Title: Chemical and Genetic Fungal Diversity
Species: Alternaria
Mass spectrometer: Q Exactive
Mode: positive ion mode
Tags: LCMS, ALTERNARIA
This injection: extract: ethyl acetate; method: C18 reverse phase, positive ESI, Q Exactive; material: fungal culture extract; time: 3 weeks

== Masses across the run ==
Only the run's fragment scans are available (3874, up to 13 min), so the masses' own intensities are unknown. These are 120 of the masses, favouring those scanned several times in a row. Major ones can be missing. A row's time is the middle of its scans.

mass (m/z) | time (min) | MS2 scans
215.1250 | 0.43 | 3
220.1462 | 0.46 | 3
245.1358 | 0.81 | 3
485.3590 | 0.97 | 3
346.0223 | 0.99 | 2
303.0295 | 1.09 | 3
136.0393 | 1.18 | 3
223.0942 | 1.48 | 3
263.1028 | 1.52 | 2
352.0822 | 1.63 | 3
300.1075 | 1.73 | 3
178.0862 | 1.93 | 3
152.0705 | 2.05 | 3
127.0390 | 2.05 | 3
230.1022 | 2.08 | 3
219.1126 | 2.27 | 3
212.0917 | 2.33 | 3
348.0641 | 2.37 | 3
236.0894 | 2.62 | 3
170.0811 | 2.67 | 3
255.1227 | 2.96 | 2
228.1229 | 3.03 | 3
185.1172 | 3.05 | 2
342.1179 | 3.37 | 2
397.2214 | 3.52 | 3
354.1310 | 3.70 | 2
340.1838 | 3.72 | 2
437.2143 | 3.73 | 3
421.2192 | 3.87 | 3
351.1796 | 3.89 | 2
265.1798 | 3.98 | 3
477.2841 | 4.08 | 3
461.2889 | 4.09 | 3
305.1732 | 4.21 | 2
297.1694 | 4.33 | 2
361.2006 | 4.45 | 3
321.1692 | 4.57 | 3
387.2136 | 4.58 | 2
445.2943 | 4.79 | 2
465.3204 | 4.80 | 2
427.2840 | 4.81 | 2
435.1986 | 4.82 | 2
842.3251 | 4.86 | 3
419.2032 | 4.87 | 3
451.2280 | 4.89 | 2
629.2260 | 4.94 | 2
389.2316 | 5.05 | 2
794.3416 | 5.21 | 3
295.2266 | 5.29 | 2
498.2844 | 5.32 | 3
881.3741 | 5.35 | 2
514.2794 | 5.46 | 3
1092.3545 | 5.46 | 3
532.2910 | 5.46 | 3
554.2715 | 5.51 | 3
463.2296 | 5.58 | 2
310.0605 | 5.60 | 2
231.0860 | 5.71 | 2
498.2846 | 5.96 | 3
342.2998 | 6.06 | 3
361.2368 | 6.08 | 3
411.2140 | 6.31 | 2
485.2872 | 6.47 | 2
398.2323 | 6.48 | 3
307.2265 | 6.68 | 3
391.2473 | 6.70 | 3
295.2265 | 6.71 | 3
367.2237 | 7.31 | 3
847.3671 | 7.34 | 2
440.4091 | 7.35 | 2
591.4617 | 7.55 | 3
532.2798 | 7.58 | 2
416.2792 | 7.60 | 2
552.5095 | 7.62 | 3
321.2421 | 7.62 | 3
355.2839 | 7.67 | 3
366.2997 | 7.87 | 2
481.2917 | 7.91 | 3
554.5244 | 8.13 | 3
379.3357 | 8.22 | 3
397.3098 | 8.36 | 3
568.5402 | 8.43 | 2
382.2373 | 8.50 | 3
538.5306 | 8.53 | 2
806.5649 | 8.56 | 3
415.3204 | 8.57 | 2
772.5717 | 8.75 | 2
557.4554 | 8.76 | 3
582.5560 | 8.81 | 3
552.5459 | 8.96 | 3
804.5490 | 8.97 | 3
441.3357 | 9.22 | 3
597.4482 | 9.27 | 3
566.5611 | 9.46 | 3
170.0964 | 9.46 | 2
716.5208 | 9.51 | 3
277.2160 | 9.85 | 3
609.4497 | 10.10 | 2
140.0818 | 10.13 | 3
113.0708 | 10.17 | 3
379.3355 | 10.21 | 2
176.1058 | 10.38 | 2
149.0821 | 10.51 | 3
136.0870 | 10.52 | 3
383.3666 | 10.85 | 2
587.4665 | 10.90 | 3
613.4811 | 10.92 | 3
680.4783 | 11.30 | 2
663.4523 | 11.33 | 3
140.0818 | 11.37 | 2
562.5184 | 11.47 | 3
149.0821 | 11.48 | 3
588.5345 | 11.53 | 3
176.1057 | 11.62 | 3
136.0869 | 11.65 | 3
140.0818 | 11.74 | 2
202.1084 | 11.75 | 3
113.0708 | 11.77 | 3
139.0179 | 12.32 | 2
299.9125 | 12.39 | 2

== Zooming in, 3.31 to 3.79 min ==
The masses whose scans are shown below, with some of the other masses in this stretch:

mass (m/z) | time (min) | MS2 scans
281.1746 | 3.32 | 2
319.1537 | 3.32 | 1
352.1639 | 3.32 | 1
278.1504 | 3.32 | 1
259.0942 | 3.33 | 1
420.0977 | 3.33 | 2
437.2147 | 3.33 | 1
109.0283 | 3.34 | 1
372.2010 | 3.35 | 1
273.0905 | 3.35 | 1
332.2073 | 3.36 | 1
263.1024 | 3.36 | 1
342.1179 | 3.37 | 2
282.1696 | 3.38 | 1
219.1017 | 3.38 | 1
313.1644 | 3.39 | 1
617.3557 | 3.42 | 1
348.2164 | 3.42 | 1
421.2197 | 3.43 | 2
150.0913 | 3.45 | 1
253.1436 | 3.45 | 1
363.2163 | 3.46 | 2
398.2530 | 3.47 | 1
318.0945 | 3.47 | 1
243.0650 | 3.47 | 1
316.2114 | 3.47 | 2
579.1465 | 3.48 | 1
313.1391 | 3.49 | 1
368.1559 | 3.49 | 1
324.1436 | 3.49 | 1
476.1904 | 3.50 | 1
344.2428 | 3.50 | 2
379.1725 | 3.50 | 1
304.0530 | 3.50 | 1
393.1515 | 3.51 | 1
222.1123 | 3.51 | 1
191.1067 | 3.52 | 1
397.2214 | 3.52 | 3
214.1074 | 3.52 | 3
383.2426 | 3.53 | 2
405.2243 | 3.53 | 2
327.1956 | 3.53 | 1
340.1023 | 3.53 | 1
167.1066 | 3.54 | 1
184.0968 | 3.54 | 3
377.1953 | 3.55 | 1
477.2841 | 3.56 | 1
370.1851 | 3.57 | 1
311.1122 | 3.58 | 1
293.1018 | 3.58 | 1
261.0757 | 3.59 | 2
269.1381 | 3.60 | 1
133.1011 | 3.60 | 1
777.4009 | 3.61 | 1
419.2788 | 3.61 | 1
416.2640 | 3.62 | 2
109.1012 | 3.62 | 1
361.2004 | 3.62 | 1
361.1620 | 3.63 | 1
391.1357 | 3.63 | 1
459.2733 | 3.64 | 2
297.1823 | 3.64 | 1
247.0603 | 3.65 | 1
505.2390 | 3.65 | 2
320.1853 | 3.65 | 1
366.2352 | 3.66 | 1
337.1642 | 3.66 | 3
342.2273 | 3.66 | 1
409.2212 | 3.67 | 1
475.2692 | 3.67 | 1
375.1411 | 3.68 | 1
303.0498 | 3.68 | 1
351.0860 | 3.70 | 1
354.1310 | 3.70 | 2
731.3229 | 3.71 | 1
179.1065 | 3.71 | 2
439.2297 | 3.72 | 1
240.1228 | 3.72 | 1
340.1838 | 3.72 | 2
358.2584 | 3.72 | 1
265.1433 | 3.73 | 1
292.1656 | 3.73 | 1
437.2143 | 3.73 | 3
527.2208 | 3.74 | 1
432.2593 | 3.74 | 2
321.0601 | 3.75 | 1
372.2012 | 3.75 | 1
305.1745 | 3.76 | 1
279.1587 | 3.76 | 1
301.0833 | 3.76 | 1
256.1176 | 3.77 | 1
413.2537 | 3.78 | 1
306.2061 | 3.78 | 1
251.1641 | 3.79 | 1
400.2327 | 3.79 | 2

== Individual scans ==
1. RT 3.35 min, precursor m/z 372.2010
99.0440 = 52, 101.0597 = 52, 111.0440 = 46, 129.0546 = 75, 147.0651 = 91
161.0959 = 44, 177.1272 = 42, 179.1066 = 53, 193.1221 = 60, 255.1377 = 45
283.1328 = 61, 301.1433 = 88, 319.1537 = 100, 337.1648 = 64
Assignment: Composition C18H30NO7+; not identified further.
Peaks: 337.1648: C18H25O6+ (H2O + NH3 lost); 319.1537: C18H23O5+ (2 H2O + NH3 lost); 301.1433: C18H21O4+; 283.1328: C18H19O3+; 255.1377: C17H19O2+; 193.1221: C12H17O2+; 179.1066: C11H15O2+; 177.1272: C12H17O+; 161.0959: C11H13O+; 147.0651: C6H11O4+; 129.0546: C6H9O3+; 111.0440: C6H7O2+; 101.0597: C5H9O2+; 99.0440: C5H7O2+

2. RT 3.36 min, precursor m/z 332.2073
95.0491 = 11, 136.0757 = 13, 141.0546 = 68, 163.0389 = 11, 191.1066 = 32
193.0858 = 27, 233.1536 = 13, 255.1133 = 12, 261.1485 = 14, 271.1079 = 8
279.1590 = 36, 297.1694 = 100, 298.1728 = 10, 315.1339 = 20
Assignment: Likely formula C16H26O6 ([M+NH4]+, ion C16H30NO6+).
Peaks: 297.1694: C16H25O5+ (H2O + NH3 lost); 279.1590: C16H23O4+ (2 H2O + NH3 lost); 261.1485: C16H21O3+; 233.1536: C15H21O2+; 163.0389: C9H7O3+; 141.0546: C7H9O3+; 95.0491: C6H7O+

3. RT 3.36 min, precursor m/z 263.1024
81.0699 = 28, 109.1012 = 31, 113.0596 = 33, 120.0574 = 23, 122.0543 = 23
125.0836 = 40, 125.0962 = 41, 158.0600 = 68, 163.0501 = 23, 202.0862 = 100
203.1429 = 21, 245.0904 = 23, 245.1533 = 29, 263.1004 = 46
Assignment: Tentative composition C13H15N2O4+.
Peaks: 263.1004: precursor; 202.0862: C12H12NO2+ (CH3NO2 lost); 163.0501: C8H7N2O2+; 158.0600: C10H8NO+; 120.0574: C8H8O+•; 113.0596: C6H9O2+; 81.0699: C6H9+

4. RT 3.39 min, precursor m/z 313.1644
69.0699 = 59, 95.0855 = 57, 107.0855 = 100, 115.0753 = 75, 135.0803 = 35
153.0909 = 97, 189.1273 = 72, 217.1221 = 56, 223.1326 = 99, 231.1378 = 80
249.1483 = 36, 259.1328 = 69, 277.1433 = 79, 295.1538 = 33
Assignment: The ion is best explained as C16H25O6+.
Peaks: 295.1538: C16H23O5+ (H2O lost); 277.1433: C16H21O4+ (2 H2O lost); 259.1328: C16H19O3+ (3 H2O lost); 249.1483: C15H21O3+ (CH2O2 + H2O lost); 231.1378: C15H19O2+; 223.1326: C13H19O3+ (C3H6O3 lost); 217.1221: C14H17O2+; 189.1273: C13H17O+; 153.0909: C9H13O2+; 135.0803: C9H11O+; 115.0753: C6H11O2+; 107.0855: C8H11+; 95.0855: C7H11+; 69.0699: C5H9+

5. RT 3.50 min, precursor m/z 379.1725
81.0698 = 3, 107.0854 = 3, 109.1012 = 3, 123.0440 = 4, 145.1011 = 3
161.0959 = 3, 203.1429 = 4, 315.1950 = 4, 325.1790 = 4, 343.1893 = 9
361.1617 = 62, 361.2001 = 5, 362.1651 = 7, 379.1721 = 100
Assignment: Likely formula C18H28O7 ([M+Na]+, ion C18H28NaO7+).
Peaks: 379.1721: precursor; 361.1617: C18H26NaO6+ (H2O lost); 203.1429: C14H19O+; 161.0959: C11H13O+; 145.1011: C11H13+; 123.0440: C7H7O2+; 109.1012: C8H13+; 107.0854: C8H11+; 81.0698: C6H9+

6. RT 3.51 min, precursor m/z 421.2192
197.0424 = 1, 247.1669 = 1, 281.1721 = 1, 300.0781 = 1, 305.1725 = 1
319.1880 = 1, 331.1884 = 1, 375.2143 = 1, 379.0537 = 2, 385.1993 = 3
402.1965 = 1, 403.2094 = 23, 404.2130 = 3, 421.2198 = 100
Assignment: Likely formula C21H34O7 ([M+Na]+, ion C21H34NaO7+).
Peaks: 421.2198: precursor; 403.2094: C21H32NaO6+ (H2O lost); 375.2143: C20H32NaO5+ (CH2O2 lost); 331.1884: C18H28NaO4+ (C3H6O3 lost); 197.0424: C7H10NaO5+

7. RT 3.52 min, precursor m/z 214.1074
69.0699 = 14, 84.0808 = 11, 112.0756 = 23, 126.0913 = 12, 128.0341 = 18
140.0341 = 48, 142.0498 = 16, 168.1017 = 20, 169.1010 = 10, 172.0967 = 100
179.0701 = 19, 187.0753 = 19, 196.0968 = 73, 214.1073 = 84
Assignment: Likely formula C10H15NO4 ([M+H]+, ion C10H16NO4+).
Peaks: 214.1073: precursor; 196.0968: C10H14NO3+ (H2O lost); 179.0701: C10H11O3+ (H2O + NH3 lost); 172.0967: C8H14NO3+ (C2H2O lost); 168.1017: C9H14NO2+ (CH2O2 lost); 142.0498: C6H8NO3+ (C4H8O lost); 140.0341: C6H6NO3+ (C4H10O lost); 128.0341: C5H6NO3+ (C5H10O lost); 126.0913: C7H12NO+ (C3H4O3 lost); 112.0756: C6H10NO+; 84.0808: C5H10N+; 69.0699: C5H9+

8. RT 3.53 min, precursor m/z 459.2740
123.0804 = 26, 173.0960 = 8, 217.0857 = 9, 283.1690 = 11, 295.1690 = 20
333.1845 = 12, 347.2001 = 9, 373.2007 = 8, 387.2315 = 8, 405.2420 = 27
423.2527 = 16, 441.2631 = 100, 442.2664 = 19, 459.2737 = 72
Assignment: Tentative composition C27H39O6+.
Peaks: 459.2737: precursor; 441.2631: C27H37O5+ (H2O lost); 423.2527: C27H35O4+ (2 H2O lost); 405.2420: C27H33O3+ (3 H2O lost); 387.2315: C27H31O2+; 373.2007: C22H29O5+ (C5H10O lost); 347.2001: C24H27O2+; 295.1690: C20H23O2+; 283.1690: C19H23O2+; 217.0857: C13H13O3+; 173.0960: C12H13O+; 123.0804: C8H11O+

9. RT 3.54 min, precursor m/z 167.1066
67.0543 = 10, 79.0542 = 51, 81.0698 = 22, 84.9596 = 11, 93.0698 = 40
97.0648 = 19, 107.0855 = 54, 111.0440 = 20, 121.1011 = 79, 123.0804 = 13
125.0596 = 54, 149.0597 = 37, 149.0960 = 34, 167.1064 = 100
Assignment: Likely formula C10H14O2 ([M+H]+, ion C10H15O2+).
Peaks: 167.1064: precursor; 149.0960: C10H13O+ (H2O lost); 125.0596: C7H9O2+ (C3H6 lost); 123.0804: C8H11O+ (C2H4O lost); 111.0440: C6H7O2+ (C4H8 lost); 107.0855: C8H11+ (C2H4O2 lost); 97.0648: C6H9O+ (C4H6O lost); 93.0698: C7H9+ (C3H6O2 lost); 81.0698: C6H9+ (C4H6O2 lost); 79.0542: C6H7+ (C4H8O2 lost); 67.0543: C5H7+

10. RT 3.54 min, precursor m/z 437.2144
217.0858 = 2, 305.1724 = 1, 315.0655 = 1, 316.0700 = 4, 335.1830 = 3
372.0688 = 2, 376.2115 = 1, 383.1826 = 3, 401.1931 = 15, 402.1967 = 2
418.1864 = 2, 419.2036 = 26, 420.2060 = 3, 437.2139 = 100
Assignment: Likely formula C21H34O8 ([M+Na]+, ion C21H34NaO8+).
Peaks: 437.2139: precursor; 419.2036: C21H32NaO7+ (H2O lost); 335.1830: C17H28NaO5+; 305.1724: C16H26NaO4+; 217.0858: C13H13O3+
Chance of each structure for C21H34O8 [M+Na]+: CC1=C(C)OC(=O)C(CC=CO)C(C)C(O)C(O)C(C)(O)CC(C)C(=O)C(O)C1 (10%); something else (90%)

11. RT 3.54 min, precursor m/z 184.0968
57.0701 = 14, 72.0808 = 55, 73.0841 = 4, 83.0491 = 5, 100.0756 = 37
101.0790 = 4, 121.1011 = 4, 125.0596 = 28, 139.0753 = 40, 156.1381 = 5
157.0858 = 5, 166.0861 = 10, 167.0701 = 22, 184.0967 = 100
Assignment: Composition C9H14NO3+; not identified further.
Peaks: 184.0967: precursor; 167.0701: C9H11O3+ (NH3 lost); 166.0861: C9H12NO2+ (H2O lost); 157.0858: C8H13O3+ (HCN lost); 139.0753: C8H11O2+ (CH3NO lost); 125.0596: C7H9O2+ (C2H5NO lost); 100.0756: C5H10NO+ (C4H4O2 lost); 83.0491: C5H7O+; 72.0808: C4H10N+; 57.0701: C4H9+

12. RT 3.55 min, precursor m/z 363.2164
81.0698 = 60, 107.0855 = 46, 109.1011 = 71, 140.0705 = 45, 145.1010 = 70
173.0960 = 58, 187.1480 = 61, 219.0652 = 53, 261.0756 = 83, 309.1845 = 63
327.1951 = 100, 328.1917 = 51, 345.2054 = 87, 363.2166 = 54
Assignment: Composition C21H31O5+; not identified further.
Peaks: 363.2166: precursor; 345.2054: C21H29O4+ (H2O lost); 327.1951: C21H27O3+ (2 H2O lost); 309.1845: C21H25O2+ (3 H2O lost); 219.0652: C12H11O4+; 187.1480: C14H19+; 173.0960: C12H13O+; 145.1010: C11H13+; 109.1011: C8H13+; 107.0855: C8H11+; 81.0698: C6H9+

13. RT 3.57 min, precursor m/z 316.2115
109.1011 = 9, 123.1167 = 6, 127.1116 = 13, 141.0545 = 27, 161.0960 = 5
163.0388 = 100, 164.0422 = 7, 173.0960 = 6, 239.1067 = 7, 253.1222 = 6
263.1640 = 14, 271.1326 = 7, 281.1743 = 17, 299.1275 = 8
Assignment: Likely formula C16H26O5 ([M+NH4]+, ion C16H30NO5+).
Peaks: 281.1743: C16H25O4+ (H2O + NH3 lost); 263.1640: C16H23O3+ (2 H2O + NH3 lost); 173.0960: C12H13O+; 163.0388: C9H7O3+; 161.0960: C11H13O+; 141.0545: C7H9O3+; 127.1116: C8H15O+; 123.1167: C9H15+; 109.1011: C8H13+

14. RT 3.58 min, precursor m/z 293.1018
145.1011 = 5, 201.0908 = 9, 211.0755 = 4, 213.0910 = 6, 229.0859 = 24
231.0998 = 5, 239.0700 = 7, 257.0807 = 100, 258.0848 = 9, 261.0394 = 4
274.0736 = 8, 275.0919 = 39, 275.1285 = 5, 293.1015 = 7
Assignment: Tentative: Altenuene (C15H16O6, [M+H]+), COc1cc(O)c2c(c1)C1=CC(O)C(O)CC1(C)OC2=O, or a close isomer. (Benzopyrans).
Peaks: 293.1015: precursor; 275.0919: C15H15O5+ (H2O lost); 257.0807: C15H13O4+ (2 H2O lost); 239.0700: C15H11O3+ (3 H2O lost); 229.0859: C14H13O3+ (CH2O2 + H2O lost); 213.0910: C14H13O2+ (CH4O4 lost)

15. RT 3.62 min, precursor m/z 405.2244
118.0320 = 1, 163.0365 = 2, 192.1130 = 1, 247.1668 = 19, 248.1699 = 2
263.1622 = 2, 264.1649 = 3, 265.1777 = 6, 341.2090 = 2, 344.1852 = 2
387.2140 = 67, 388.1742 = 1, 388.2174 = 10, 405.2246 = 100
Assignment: Likely formula C21H34O6 ([M+Na]+, ion C21H34NaO6+). Class: Prenol lipids.
Peaks: 405.2246: precursor; 387.2140: C21H32NaO5+ (H2O lost); 265.1777: C14H26NaO3+; 247.1668: C14H24NaO2+

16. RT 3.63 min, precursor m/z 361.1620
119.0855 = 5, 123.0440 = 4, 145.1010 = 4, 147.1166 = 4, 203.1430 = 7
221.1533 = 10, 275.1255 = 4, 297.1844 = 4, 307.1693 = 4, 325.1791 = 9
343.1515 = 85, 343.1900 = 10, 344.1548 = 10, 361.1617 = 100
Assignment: Likely formula C18H26O6 ([M+Na]+, ion C18H26NaO6+).
Peaks: 361.1617: precursor; 343.1515: C18H24NaO5+ (H2O lost); 275.1255: C14H20NaO4+ (C4H6O2 lost); 221.1533: C14H21O2+; 203.1430: C14H19O+; 147.1166: C11H15+; 145.1010: C11H13+; 123.0440: C7H7O2+; 119.0855: C9H11+

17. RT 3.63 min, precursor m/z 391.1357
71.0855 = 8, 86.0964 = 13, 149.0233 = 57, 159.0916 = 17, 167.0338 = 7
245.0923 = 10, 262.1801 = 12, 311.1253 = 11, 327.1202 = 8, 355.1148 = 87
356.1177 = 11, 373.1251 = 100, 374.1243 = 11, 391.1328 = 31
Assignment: Precursor loses H2O to 373.1251, 2 H2O to 355.1148. Formula candidates: C16H19N6O6+, score 0.68. Top candidate: [M+H]+ of C16H18N6O6. Assuming C16H19N6O6+: fragments: 373.1251 C16H17N6O5+, 355.1148 C16H15N6O4+, 327.1202 C15H15N6O3+, 311.1253 C15H15N6O2+, 245.0923 C13H13N2O3+, 167.0338 C8H7O4+, 159.0916 C10H11N2+, 149.0233 C8H5O3+, 86.0964 C5H12N+, 71.0855 C5H11+.

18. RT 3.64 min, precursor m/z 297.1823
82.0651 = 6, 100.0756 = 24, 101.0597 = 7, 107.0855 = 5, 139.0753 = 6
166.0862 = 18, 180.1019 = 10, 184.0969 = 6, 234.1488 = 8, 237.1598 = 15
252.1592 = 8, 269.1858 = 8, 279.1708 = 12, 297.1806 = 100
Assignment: Composition C18H26NaO2+; not identified further. Another ion of the same compound would help confirm this.

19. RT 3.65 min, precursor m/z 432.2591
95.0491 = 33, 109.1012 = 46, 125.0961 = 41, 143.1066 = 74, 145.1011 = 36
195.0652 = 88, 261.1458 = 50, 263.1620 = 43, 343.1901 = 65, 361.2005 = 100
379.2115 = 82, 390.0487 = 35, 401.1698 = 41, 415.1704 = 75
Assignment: Appears at about the same time as scan 10, and the two masses fit one molecule, C21H34O8, as [M+Na]+ there and [M+NH4]+ here. The ion is then C21H38NO8+.
Peaks: 379.2115: C21H31O6+ (2 H2O + NH3 lost); 361.2005: C21H29O5+; 343.1901: C21H27O4+; 195.0652: C10H11O4+; 145.1011: C11H13+; 143.1066: C8H15O2+; 125.0961: C8H13O+; 109.1012: C8H13+; 95.0491: C6H7O+

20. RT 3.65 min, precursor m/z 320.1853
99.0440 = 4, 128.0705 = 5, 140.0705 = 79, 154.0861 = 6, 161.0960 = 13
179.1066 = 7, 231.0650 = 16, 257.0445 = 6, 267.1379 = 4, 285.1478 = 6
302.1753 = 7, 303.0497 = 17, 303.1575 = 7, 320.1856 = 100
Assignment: Composition C18H26NO4+; not identified further.
Peaks: 320.1856: precursor; 302.1753: C18H24NO3+ (H2O lost); 285.1478: C18H21O3+ (H2O + NH3 lost); 267.1379: C18H19O2+ (2 H2O + NH3 lost); 179.1066: C11H15O2+; 161.0960: C11H13O+; 154.0861: C8H12NO2+; 140.0705: C7H10NO2+; 128.0705: C6H10NO2+; 99.0440: C5H7O2+

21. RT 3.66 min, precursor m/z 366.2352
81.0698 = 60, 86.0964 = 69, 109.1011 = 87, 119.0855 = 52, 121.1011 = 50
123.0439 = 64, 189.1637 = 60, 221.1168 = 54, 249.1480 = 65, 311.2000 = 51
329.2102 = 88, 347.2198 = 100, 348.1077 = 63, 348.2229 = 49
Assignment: Fragments with one fitting formula: 123.0439 C7H7O2+, 119.0855 C9H11+, 109.1011 C8H13+, 86.0964 C5H12N+, 81.0698 C6H9+. Possible markers: 86.0964 (leucine or isoleucine immonium).

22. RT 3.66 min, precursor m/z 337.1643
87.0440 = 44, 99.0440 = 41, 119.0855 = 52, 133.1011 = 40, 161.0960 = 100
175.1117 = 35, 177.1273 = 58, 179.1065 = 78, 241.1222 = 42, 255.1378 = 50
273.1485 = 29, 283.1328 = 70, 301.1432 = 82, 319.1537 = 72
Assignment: Composition C18H25O6+; not identified further.
Peaks: 319.1537: C18H23O5+ (H2O lost); 301.1432: C18H21O4+ (2 H2O lost); 283.1328: C18H19O3+ (3 H2O lost); 273.1485: C17H21O3+ (CH2O2 + H2O lost); 255.1378: C17H19O2+; 241.1222: C16H17O2+; 179.1065: C11H15O2+; 177.1273: C12H17O+; 175.1117: C12H15O+; 161.0960: C11H13O+; 119.0855: C9H11+; 99.0440: C5H7O2+; 87.0440: C4H7O2+

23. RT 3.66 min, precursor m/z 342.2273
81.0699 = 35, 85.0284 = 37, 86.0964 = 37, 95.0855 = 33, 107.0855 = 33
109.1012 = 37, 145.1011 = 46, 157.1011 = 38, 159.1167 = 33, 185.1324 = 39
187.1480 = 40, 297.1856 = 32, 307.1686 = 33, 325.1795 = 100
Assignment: Composition C18H32NO5+; not identified further. This scan alone may not settle the call.
Peaks: 187.1480: C14H19+; 185.1324: C14H17+; 159.1167: C12H15+; 157.1011: C12H13+; 145.1011: C11H13+; 109.1012: C8H13+; 107.0855: C8H11+; 95.0855: C7H11+; 85.0284: C4H5O2+; 81.0699: C6H9+

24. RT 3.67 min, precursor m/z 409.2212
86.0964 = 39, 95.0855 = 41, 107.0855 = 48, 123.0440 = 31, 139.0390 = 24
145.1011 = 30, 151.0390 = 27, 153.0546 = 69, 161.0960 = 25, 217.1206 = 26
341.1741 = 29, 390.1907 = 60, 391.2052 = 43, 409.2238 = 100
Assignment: Fragments with one fitting formula: 153.0546 C8H9O3+, 145.1011 C11H13+, 139.0390 C7H7O3+, 123.0440 C7H7O2+, 107.0855 C8H11+, 95.0855 C7H11+, 86.0964 C5H12N+. Possible markers: 86.0964 (leucine or isoleucine immonium).

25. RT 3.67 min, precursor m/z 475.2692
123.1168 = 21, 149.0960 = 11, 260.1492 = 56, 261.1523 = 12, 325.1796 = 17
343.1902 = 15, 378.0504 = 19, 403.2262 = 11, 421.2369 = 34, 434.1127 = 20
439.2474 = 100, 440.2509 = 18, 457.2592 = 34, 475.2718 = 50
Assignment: Precursor loses H2O to 457.2592, 2 H2O to 439.2474, 3 H2O to 421.2369. Fragments with one fitting formula: 149.0960 C10H13O+, 123.1168 C9H15+.

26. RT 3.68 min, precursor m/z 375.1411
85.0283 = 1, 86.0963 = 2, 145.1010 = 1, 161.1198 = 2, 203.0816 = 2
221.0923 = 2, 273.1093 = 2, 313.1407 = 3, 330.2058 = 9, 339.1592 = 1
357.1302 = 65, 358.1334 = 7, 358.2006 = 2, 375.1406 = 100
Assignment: Tentative composition C18H24NaO7+.
Peaks: 375.1406: precursor; 357.1302: C18H22NaO6+ (H2O lost); 313.1407: C17H22NaO4+ (CH2O3 lost)

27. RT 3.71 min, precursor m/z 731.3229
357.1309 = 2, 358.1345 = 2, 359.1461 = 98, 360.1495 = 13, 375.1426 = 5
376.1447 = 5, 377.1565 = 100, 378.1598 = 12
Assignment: Tentative composition C36H52NaO14+.
Peaks: 377.1565: C18H26NaO7+; 375.1426: C20H23O7+; 359.1461: C18H24NaO6+

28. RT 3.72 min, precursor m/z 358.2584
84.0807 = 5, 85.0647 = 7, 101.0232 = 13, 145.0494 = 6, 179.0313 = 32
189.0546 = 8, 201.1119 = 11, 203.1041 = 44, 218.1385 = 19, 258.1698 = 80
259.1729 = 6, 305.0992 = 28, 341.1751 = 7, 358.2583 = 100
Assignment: Tentative composition C19H36NO5+.
Peaks: 358.2583: precursor; 258.1698: C13H24NO4+; 218.1385: C10H20NO4+; 201.1119: C10H17O4+; 145.0494: C6H9O4+; 101.0232: C4H5O3+; 85.0647: C5H9O+; 84.0807: C5H10N+
Chance of each structure for C19H35NO5 [M+H]+: CCC(CC)(C(=O)OC)C(=O)OCCN1C(C)(C)CC(O)CC1(C)C (11%); CCCCOC(=O)CCC(=O)OCCN1C(C)(C)CC(O)CC1(C)C (in silico) (8%); something else (81%)

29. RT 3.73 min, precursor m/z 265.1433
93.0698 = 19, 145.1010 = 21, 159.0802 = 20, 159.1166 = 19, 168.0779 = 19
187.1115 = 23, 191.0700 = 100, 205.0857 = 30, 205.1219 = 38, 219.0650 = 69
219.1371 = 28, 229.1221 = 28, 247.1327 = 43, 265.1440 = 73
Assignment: Likely formula C15H20O4 ([M+H]+, ion C15H21O4+).
Peaks: 265.1440: precursor; 247.1327: C15H19O3+ (H2O lost); 229.1221: C15H17O2+ (2 H2O lost); 219.1371: C14H19O2+ (CH2O2 lost); 205.1219: C13H17O2+ (C2H4O2 lost); 205.0857: C12H13O3+ (C3H8O lost); 191.0700: C11H11O3+ (C4H10O lost); 187.1115: C13H15O+ (C2H6O3 lost); 168.0779: C9H12O3+•; 159.1166: C12H15+; 159.0802: C11H11O+; 145.1010: C11H13+; 93.0698: C7H9+

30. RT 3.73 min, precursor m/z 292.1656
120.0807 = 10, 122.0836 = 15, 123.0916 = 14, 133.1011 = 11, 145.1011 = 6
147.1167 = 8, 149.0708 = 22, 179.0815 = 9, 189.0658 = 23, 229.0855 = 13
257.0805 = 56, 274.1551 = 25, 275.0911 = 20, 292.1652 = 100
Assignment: Precursor loses H2O to 274.1551. Fragments with one fitting formula: 147.1167 C11H15+, 145.1011 C11H13+, 123.0916 C7H11N2+, 120.0807 C8H10N+. Possible markers: 120.0807 (phenylalanine immonium).

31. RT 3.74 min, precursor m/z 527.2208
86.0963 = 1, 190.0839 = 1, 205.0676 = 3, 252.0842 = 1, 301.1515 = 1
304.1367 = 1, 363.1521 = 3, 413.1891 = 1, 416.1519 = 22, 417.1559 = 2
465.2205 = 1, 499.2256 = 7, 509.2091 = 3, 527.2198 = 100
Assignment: Tentative composition C22H36N2NaO11+.
Peaks: 527.2198: precursor; 509.2091: C22H34N2NaO10+ (H2O lost); 499.2256: C21H36N2NaO10+ (CO lost); 465.2205: C21H34N2NaO8+ (CH2O3 lost); 416.1519: C16H27NNaO10+; 413.1891: C17H30N2NaO8+; 363.1521: C16H24N2NaO6+; 304.1367: C11H23NNaO7+; 301.1515: C15H22N2NaO3+; 252.0842: C10H15NNaO5+; 205.0676: C6H14NaO6+; 190.0839: C9H13NNaO2+; 86.0963: C5H12N+

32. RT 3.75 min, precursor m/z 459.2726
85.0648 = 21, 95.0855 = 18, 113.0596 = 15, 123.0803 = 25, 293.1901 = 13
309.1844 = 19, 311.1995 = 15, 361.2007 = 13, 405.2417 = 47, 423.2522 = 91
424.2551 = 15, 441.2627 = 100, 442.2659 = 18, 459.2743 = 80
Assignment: Likely formula C27H38O6 ([M+H]+, ion C27H39O6+). Class: Steroids and steroid derivatives.
Peaks: 459.2743: precursor; 441.2627: C27H37O5+ (H2O lost); 423.2522: C27H35O4+ (2 H2O lost); 405.2417: C27H33O3+ (3 H2O lost); 361.2007: C21H29O5+ (C6H10O lost); 311.1995: C21H27O2+; 309.1844: C21H25O2+; 293.1901: C21H25O+; 123.0803: C8H11O+; 113.0596: C6H9O2+; 95.0855: C7H11+; 85.0648: C5H9O+

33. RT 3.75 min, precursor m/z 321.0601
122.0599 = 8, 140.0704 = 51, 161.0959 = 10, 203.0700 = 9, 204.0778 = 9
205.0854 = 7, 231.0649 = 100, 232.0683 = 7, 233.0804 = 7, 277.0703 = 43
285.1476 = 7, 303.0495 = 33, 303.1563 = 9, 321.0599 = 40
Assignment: Tentatively alternarian acid, COc1cc(O)c(C(=O)O)c(-c2c(C)cc(C(=O)O)oc2=O)c1 or a related isomer (C15H12O8, [M+H]+).
Peaks: 321.0599: precursor; 303.0495: C15H11O7+ (H2O lost); 277.0703: C14H13O6+ (CO2 lost); 233.0804: C13H13O4+ (C2O4 lost); 231.0649: C13H11O4+ (C2H2O4 lost); 205.0854: C12H13O3+; 203.0700: C12H11O3+
Chance of each structure for C15H12O8 [M+H]+: alternarian acid, COc1cc(O)c(C(=O)O)c(-c2c(C)cc(C(=O)O)oc2=O)c1 (9%); Alternatain B, COc1cc(O)c(C(=O)O)c(-c2cc(=O)oc(C(=O)O)c2C)c1 (5%); something else (86%)

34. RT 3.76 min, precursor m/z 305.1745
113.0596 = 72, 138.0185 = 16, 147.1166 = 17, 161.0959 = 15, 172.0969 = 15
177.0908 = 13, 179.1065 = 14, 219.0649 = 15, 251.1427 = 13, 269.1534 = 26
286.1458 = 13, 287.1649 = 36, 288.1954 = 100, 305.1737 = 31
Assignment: Likely formula C18H24O4 ([M+H]+, ion C18H25O4+).
Peaks: 305.1737: precursor; 287.1649: C18H23O3+ (H2O lost); 269.1534: C18H21O2+ (2 H2O lost); 251.1427: C18H19O+ (3 H2O lost); 219.0649: C12H11O4+ (C6H14 lost); 179.1065: C11H15O2+; 177.0908: C11H13O2+; 161.0959: C11H13O+; 147.1166: C11H15+; 113.0596: C6H9O2+

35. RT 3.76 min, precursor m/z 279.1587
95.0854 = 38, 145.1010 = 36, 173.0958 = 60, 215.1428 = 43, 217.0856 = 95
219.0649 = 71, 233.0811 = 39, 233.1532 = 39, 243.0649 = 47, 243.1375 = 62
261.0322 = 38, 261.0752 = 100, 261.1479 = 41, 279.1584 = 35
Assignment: Composition C16H23O4+; not identified further.
Peaks: 279.1584: precursor; 261.1479: C16H21O3+ (H2O lost); 243.1375: C16H19O2+ (2 H2O lost); 233.1532: C15H21O2+ (CH2O2 lost); 217.0856: C13H13O3+; 215.1428: C15H19O+ (CH2O2 + H2O lost); 173.0958: C12H13O+; 145.1010: C11H13+; 95.0854: C7H11+

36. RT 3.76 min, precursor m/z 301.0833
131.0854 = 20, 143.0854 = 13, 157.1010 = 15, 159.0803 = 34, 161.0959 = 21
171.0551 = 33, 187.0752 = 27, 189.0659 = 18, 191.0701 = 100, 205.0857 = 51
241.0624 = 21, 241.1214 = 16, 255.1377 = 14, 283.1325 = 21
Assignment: Precursor loses C2H4O2 to 241.0624. Fragments with one fitting formula: 157.1010 C12H13+, 143.0854 C11H11+, 131.0854 C10H11+. Formula candidates: C13H18O6P+, score 0.33.

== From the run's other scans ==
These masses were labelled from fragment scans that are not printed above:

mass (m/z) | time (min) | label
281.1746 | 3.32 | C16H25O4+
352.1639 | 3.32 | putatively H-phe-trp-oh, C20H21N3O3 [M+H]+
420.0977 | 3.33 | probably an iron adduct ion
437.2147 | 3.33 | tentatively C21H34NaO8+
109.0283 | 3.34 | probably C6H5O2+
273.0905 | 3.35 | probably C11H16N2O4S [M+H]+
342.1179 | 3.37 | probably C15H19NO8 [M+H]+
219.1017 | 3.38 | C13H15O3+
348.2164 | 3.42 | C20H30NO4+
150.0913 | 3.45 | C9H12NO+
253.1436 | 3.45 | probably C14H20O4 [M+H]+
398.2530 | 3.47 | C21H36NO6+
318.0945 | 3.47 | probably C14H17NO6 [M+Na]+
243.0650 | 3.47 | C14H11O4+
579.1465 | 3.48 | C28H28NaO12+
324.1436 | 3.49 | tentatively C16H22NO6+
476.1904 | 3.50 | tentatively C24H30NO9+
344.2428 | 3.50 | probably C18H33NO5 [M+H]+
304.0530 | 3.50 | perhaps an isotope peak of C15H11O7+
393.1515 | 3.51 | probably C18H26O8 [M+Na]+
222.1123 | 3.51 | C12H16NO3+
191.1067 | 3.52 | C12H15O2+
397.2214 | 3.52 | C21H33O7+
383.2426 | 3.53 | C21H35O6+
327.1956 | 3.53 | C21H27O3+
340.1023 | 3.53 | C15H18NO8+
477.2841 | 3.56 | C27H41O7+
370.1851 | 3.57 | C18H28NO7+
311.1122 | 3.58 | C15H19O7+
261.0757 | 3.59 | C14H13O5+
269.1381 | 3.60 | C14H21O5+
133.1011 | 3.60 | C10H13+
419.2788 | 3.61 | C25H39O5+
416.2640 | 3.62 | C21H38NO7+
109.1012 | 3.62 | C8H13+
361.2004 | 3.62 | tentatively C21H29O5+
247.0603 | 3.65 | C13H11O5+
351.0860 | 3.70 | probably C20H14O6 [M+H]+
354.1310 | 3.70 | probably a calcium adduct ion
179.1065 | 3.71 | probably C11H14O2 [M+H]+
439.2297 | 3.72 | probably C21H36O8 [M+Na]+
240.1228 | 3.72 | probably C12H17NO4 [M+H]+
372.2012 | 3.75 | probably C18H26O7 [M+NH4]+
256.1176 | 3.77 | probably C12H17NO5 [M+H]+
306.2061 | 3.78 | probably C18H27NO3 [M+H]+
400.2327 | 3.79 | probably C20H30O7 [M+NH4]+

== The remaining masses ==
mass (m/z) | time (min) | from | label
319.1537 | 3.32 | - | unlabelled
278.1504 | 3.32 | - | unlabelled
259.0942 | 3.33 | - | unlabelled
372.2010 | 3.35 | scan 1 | C18H30NO7+
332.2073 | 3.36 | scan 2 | probably C16H26O6 [M+NH4]+
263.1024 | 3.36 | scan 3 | tentatively C13H15N2O4+
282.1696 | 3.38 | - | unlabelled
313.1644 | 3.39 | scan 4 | C16H25O6+
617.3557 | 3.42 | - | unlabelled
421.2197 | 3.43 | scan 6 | probably C21H34O7 [M+Na]+
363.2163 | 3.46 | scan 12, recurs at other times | C21H31O5+ (perhaps background, or a peak's tail)
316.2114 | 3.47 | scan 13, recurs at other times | probably C16H26O5 [M+NH4]+ (perhaps background, or a peak's tail)
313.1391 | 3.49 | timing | probably [M+NH4]+ of the molecule that gives 318.0945 (C14H17NO6)
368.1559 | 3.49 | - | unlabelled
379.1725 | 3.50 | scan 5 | probably C18H28O7 [M+Na]+
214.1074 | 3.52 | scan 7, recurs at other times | probably C10H15NO4 [M+H]+ (perhaps background, or a peak's tail)
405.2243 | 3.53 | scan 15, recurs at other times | probably C21H34O6 [M+Na]+ (perhaps background, or a peak's tail)
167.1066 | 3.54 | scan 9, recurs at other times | probably C10H14O2 [M+H]+ (perhaps background, or a peak's tail)
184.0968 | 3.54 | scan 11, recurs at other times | C9H14NO3+ (perhaps background, or a peak's tail)
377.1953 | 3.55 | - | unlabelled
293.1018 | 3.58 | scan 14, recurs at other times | tentatively Altenuene or an isomer, C15H16O6 [M+H]+ (perhaps background, or a peak's tail)
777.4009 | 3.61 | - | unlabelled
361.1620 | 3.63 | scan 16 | probably C18H26O6 [M+Na]+
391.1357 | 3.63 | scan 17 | unlabelled
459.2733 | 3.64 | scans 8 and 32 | probably C27H38O6 [M+H]+
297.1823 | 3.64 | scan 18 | probably C18H26NaO2+
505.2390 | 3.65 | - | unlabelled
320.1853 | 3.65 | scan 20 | C18H26NO4+
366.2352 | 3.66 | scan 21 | unlabelled
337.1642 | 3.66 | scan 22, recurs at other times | C18H25O6+ (perhaps background, or a peak's tail)
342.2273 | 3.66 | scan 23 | probably C18H32NO5+
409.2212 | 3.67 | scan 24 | unlabelled
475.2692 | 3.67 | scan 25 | unlabelled
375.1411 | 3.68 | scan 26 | tentatively C18H24NaO7+
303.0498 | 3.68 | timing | probably [M+H-H2O]+ of the molecule that gives 321.0601 (tentatively alternarian acid or an isomer)
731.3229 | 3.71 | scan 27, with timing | probably [2M+Na]+ of the molecule that gives 372.2012 (C18H26O7)
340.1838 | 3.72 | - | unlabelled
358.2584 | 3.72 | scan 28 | tentatively C19H36NO5+
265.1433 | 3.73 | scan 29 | probably C15H20O4 [M+H]+
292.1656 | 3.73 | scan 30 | unlabelled
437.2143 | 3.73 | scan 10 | probably C21H34O8 [M+Na]+
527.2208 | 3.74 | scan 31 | tentatively C22H36N2NaO11+
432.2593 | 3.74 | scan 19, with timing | probably [M+NH4]+ of the molecule that gives 437.2143 (C21H34O8)
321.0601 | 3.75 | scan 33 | tentatively alternarian acid or an isomer, C15H12O8 [M+H]+
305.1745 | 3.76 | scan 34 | probably C18H24O4 [M+H]+
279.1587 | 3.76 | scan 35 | C16H23O4+
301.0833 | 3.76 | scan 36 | unlabelled
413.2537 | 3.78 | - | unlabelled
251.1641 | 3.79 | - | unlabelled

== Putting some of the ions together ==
- At 3.47 min, 2 masses probably come from one molecule, C14H17NO6: 318.0945 [M+Na]+ and 313.1391 [M+NH4]+.
- At 3.73 min, 2 masses probably come from one molecule, C21H34O8: 437.2143 [M+Na]+ and 432.2593 [M+NH4]+.
- At 3.75 min, 2 masses probably come from one molecule, tentatively alternarian acid or an isomer (C15H12O8): 321.0601 [M+H]+ and 303.0498 [M+H-H2O]+.
- At 3.75 min, 2 masses probably come from one molecule, C18H26O7: 372.2012 [M+NH4]+ and 731.3229 [2M+Na]+.